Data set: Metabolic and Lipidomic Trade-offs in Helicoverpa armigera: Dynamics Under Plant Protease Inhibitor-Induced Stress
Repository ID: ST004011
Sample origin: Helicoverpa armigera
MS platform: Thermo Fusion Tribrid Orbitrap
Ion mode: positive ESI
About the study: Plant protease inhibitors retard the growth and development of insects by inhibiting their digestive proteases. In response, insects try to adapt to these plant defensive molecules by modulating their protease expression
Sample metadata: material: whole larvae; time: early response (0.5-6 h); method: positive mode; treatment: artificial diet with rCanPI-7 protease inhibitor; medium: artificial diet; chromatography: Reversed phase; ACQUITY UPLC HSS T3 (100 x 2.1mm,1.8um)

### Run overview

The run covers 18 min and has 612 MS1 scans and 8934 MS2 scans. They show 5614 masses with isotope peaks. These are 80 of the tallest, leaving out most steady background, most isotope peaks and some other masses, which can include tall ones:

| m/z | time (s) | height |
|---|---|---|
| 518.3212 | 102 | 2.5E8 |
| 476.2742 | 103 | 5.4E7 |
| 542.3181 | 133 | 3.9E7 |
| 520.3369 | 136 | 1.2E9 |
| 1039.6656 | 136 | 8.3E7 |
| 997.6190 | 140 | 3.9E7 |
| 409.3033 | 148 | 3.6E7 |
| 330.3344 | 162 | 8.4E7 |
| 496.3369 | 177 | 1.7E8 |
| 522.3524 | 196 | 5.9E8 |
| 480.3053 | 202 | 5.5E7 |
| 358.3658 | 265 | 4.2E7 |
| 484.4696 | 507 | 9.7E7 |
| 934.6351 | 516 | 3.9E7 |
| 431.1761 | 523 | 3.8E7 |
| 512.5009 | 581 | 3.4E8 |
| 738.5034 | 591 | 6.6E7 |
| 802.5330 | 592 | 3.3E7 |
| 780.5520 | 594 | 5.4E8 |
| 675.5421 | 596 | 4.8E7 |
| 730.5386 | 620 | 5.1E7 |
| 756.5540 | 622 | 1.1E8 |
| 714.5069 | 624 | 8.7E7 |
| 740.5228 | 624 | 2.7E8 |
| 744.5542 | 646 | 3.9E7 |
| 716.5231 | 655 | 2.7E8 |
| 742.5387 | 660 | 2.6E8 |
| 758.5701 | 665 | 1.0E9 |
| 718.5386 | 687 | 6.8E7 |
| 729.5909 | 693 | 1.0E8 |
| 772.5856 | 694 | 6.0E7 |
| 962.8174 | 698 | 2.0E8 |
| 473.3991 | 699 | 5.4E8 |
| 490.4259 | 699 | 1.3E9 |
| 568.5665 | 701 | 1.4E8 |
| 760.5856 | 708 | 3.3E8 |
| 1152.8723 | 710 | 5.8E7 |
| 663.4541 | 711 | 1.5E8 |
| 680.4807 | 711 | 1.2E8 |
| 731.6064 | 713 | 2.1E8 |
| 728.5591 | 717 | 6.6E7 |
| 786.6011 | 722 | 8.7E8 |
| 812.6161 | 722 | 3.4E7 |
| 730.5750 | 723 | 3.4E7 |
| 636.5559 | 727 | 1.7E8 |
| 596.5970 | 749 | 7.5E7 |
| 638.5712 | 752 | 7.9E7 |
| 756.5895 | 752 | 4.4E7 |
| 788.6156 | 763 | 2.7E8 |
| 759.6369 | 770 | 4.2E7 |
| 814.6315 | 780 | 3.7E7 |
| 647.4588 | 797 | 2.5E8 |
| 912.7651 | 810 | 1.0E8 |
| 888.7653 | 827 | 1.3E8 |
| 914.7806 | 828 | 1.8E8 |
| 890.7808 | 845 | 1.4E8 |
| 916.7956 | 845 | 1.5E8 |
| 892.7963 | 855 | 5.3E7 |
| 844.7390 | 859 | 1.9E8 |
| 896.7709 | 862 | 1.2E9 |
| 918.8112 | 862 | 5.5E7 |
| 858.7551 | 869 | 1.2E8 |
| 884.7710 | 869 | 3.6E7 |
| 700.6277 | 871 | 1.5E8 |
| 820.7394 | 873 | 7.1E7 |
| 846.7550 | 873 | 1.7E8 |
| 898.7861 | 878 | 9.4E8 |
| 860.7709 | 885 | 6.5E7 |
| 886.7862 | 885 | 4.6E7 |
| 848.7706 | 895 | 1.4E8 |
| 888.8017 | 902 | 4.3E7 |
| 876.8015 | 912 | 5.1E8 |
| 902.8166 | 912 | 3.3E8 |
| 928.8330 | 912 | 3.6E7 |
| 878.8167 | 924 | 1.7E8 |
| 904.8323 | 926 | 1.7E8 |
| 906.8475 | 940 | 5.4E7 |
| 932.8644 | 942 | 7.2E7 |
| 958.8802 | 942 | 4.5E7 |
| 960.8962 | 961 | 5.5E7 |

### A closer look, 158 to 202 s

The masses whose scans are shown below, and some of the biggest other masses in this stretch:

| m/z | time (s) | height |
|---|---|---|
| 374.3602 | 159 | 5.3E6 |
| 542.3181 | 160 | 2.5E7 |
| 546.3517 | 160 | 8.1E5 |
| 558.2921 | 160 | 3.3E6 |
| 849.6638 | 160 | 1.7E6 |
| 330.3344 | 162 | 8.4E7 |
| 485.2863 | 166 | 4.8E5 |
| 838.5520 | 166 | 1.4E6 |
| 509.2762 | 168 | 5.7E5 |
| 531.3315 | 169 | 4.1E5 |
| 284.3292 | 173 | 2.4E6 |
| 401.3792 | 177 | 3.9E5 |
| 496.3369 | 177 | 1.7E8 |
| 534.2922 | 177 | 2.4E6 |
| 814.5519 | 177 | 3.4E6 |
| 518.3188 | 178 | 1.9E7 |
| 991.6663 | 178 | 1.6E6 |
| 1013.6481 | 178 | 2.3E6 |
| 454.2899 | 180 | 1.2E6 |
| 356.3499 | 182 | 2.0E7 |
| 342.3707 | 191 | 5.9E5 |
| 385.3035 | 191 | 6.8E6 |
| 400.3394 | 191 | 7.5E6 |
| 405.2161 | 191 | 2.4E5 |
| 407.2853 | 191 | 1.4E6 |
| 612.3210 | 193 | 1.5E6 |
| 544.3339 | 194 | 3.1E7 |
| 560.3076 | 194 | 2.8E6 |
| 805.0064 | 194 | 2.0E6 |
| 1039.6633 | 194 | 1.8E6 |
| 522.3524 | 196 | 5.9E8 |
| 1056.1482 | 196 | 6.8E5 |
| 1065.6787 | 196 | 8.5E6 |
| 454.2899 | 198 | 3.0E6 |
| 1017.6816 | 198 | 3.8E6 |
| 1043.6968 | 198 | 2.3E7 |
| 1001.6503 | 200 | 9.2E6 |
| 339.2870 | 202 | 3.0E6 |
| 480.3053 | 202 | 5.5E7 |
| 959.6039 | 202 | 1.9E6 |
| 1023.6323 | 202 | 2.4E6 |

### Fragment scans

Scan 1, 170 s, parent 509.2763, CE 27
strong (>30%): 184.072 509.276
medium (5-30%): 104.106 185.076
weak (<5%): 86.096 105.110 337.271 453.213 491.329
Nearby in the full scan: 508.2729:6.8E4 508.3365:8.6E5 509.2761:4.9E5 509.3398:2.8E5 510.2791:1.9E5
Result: Losses from the precursor: C4H8 to 453.213. Low-mass fragments fit 104.106 C5H14NO+. Possible markers: 104.106 (choline).

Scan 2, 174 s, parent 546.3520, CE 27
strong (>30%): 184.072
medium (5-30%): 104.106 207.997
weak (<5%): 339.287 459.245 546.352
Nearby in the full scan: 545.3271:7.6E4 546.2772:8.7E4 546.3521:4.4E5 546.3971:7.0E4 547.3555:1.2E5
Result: [M+H]+ of LPC 20:3, C28H52NO7P (rule-based lipid annotation).
Fragment ions:
  104.106: C5H14NO+
  184.072: C5H15NO4P+
  459.245: C23H40O7P+ (loss of C5H13N)
  546.352: precursor

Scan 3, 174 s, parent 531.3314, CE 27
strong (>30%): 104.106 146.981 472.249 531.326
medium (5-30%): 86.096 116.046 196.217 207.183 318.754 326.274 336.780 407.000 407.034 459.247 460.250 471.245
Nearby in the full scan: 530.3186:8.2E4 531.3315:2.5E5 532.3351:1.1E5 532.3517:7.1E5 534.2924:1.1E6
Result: Low-mass fragments fit 104.106 C5H14NO+, 86.096 C5H12N+. Possible markers: 104.106 (choline), 86.096 (leucine or isoleucine immonium).

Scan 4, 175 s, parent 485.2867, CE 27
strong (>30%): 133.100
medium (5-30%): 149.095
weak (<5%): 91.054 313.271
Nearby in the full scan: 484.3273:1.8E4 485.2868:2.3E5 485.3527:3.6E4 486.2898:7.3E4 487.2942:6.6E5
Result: [M+H]+ of C29H40O6; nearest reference CCCc1ccc(C2OC(C(O)CO)C3OC(c4ccc(CCC)cc4)OC(CCC)C3O2)cc1, or a close isomer.
Fragment ions:
  91.054: C7H7+
  133.100: C10H13+
  149.095: C10H13O+

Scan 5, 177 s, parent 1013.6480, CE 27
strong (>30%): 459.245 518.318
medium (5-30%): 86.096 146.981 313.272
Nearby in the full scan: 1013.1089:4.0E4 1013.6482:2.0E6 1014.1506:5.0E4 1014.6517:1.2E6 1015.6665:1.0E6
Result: Ion formula C48H100N2NaO14P2+; adduct and structure open. Estimated probability 0.99. Likely class: Glycerophospholipids.
Fragment ions:
  86.096: C5H12N+
  146.981: C2H5NaO4P+

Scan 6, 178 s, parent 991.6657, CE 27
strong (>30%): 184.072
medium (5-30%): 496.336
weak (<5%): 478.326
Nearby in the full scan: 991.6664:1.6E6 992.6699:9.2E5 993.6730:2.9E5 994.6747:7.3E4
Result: Ion formula C48H101N2O14P2+; adduct and structure open. Estimated probability 0.99. Likely class: Glycerophospholipids.
Fragment ions:
  184.072: C5H15NO4P+

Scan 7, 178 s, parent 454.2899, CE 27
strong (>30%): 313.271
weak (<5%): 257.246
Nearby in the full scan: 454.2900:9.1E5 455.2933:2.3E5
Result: Ion formula C21H45NO7P+; adduct and structure open. Estimated probability 1.00.
Fragment ions:
  313.271: C19H37O3+

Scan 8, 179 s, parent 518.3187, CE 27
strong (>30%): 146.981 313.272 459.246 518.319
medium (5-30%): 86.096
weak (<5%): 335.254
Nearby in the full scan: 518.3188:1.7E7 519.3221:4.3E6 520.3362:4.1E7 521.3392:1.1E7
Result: Tentatively the lipid LPC 16:0 (C24H50NO7P, [M+Na]+). Estimated probability 0.64.
Fragment ions:
  86.096: C5H12N+
  146.981: C2H5NaO4P+
  313.272: C19H37O3+
  459.246: C21H41NaO7P+ (loss of C3H9N)
  518.319: precursor

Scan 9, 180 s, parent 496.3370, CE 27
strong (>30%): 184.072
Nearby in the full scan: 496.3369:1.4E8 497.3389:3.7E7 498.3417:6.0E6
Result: Appears at about the same time as scan 8, and the two masses fit one molecule, C24H50NO7P, as [M+Na]+ there and [M+H]+ here. That would make the ion C24H51NO7P+.
Fragment ions:
  184.072: C5H15NO4P+

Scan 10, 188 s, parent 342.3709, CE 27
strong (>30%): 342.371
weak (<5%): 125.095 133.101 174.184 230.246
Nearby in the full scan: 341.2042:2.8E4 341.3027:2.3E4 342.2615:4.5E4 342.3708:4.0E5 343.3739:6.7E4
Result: Ion formula C22H48NO+; adduct and structure open. Estimated probability 0.96.
Fragment ions:
  174.184: C10H24NO+
  230.246: C14H32NO+
  342.371: precursor
Candidates for C22H48NO [M]+, with the chance of each:
  dodecyl-(8-hydroxyoctyl)-dimethylazanium, CCCCCCCCCCCC[N+](C)(C)CCCCCCCCO (0.20)
  dibutyl-dodecyl-(2-hydroxyethyl)azanium, CCCCCCCCCCCC[N+](CCO)(CCCC)CCCC (0.04)
  other (0.76)

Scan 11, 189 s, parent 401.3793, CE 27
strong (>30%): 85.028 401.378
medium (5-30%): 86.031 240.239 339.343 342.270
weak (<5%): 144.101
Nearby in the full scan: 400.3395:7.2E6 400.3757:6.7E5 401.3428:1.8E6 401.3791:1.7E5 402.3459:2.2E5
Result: Tentative composition C24H50NO3+. What was isolated is the M+1 isotope of that ion. Estimated probability 0.85. The spectrum may be mixed.

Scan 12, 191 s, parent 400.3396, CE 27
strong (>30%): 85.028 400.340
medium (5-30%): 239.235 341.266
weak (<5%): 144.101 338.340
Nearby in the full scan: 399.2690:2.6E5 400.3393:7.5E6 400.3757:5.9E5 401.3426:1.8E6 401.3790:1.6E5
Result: Lipid: CAR 16:0 (C23H45NO4, [M+H]+).
Fragment ions:
  85.028: C4H5O2+
  239.235: C16H31O+
  338.340: C22H44NO+ (loss of CH2O3)
  341.266: C20H37O4+ (loss of C3H9N)
  400.340: precursor

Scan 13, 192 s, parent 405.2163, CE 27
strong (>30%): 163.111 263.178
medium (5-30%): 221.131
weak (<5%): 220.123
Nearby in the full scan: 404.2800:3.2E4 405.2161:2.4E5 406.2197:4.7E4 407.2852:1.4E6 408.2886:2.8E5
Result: Formula candidates: C25H29N2O3+, score 0.48.

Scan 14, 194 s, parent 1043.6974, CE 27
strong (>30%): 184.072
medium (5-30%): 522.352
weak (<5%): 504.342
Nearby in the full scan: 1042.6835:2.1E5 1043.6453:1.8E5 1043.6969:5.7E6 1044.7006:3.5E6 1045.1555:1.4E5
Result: Ion formula C52H105N2O14P2+; adduct and structure open. Estimated probability 0.99.
Fragment ions:
  184.072: C5H15NO4P+

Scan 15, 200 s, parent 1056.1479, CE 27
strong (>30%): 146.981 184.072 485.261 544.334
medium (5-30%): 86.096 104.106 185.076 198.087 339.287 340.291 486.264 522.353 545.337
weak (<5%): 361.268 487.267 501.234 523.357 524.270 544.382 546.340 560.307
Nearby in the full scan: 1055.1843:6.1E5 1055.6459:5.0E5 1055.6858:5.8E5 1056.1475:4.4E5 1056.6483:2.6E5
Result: Low-mass fragments fit 104.106 C5H14NO+, 86.096 C5H12N+. Possible markers: 104.106 (choline). The spectrum may be mixed.

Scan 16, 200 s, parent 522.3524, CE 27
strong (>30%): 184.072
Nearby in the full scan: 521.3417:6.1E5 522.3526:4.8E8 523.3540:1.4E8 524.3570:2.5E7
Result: Ion formula C26H53NO7P+; adduct and structure open. Estimated probability 1.00.
Fragment ions:
  184.072: C5H15NO4P+

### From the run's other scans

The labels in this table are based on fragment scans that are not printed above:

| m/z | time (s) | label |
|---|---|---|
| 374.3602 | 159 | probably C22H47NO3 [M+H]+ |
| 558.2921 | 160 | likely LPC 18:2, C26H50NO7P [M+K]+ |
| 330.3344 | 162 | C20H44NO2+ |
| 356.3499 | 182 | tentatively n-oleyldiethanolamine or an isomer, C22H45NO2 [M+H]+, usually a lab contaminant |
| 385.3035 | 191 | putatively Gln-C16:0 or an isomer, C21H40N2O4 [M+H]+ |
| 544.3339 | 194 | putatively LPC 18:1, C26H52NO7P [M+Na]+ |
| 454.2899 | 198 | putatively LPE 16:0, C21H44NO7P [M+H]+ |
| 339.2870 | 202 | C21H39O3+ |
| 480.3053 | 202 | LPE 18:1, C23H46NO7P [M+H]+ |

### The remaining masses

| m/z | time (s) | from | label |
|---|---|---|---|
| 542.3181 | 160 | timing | probably [M+Na]+ of the molecule that gives 558.2921 (likely LPC 18:2) |
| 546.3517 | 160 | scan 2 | LPC 20:3, C28H52NO7P [M+H]+ |
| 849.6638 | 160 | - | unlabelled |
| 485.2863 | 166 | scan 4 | tentatively CCCc1ccc(C2OC(C(O)CO)C3OC(c4ccc(CCC)cc4)OC(CCC)C3O2)cc1 or an isomer, C29H40O6 [M+H]+ |
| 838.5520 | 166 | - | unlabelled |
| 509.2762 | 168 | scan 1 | unlabelled |
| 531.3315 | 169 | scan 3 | unlabelled |
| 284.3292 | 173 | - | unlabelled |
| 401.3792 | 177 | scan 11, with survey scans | probably an isotope peak of 400.3758 |
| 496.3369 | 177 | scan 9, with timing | probably [M+H]+ of the molecule that gives 518.3188 (tentatively LPC 16:0) |
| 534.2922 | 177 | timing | probably [M+K]+ of the molecule that gives 518.3188 (tentatively LPC 16:0) |
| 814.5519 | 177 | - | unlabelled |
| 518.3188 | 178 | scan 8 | tentatively LPC 16:0, C24H50NO7P [M+Na]+ |
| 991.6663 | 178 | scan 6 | C48H101N2O14P2+ |
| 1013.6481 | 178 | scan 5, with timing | probably [2M+Na]+ of the molecule that gives 518.3188 (tentatively LPC 16:0) |
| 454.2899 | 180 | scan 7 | C21H45NO7P+ |
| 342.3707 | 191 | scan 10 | C22H48NO+ |
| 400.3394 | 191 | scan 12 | CAR 16:0, C23H45NO4 [M+H]+ |
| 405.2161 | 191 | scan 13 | unlabelled |
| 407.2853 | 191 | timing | probably [M+Na]+ of the molecule that gives 385.3035 (putatively Gln-C16:0 or an isomer) |
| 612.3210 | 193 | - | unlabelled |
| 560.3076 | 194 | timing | probably [M+K]+ of the molecule that gives 544.3339 (putatively LPC 18:1) |
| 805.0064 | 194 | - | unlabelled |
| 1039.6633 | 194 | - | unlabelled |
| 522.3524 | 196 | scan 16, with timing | probably [M+H]+ of the molecule that gives 544.3339 (putatively LPC 18:1) |
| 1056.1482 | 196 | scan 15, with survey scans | probably an isotope peak of 1055.6470 |
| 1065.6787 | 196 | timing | probably [2M+Na]+ of the molecule that gives 544.3339 (putatively LPC 18:1) |
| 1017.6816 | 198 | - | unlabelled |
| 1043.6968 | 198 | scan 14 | C52H105N2O14P2+ |
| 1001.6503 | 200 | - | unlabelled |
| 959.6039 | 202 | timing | probably [2M+H]+ of the molecule that gives 480.3053 (LPE 18:1) |
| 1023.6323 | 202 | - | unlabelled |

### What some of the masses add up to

- At 160 s, 2 masses probably come from one molecule, likely LPC 18:2 (C26H50NO7P): 558.2921 [M+K]+ and 542.3181 [M+Na]+.
- At 178 s, 4 masses probably come from one molecule, tentatively LPC 16:0 (C24H50NO7P): 518.3188 [M+Na]+, 496.3369 [M+H]+, 534.2922 [M+K]+ and 1013.6481 [2M+Na]+.
- At 191 s, 2 masses probably come from one molecule, putatively Gln-C16:0 or an isomer (C21H40N2O4): 385.3035 [M+H]+ and 407.2853 [M+Na]+.
- At 194 s, 4 masses probably come from one molecule, putatively LPC 18:1 (C26H52NO7P): 544.3339 [M+Na]+, 522.3524 [M+H]+, 560.3076 [M+K]+ and 1065.6787 [2M+Na]+.
- At 202 s, 2 masses probably come from one molecule, LPE 18:1 (C23H46NO7P): 480.3053 [M+H]+ and 959.6039 [2M+H]+.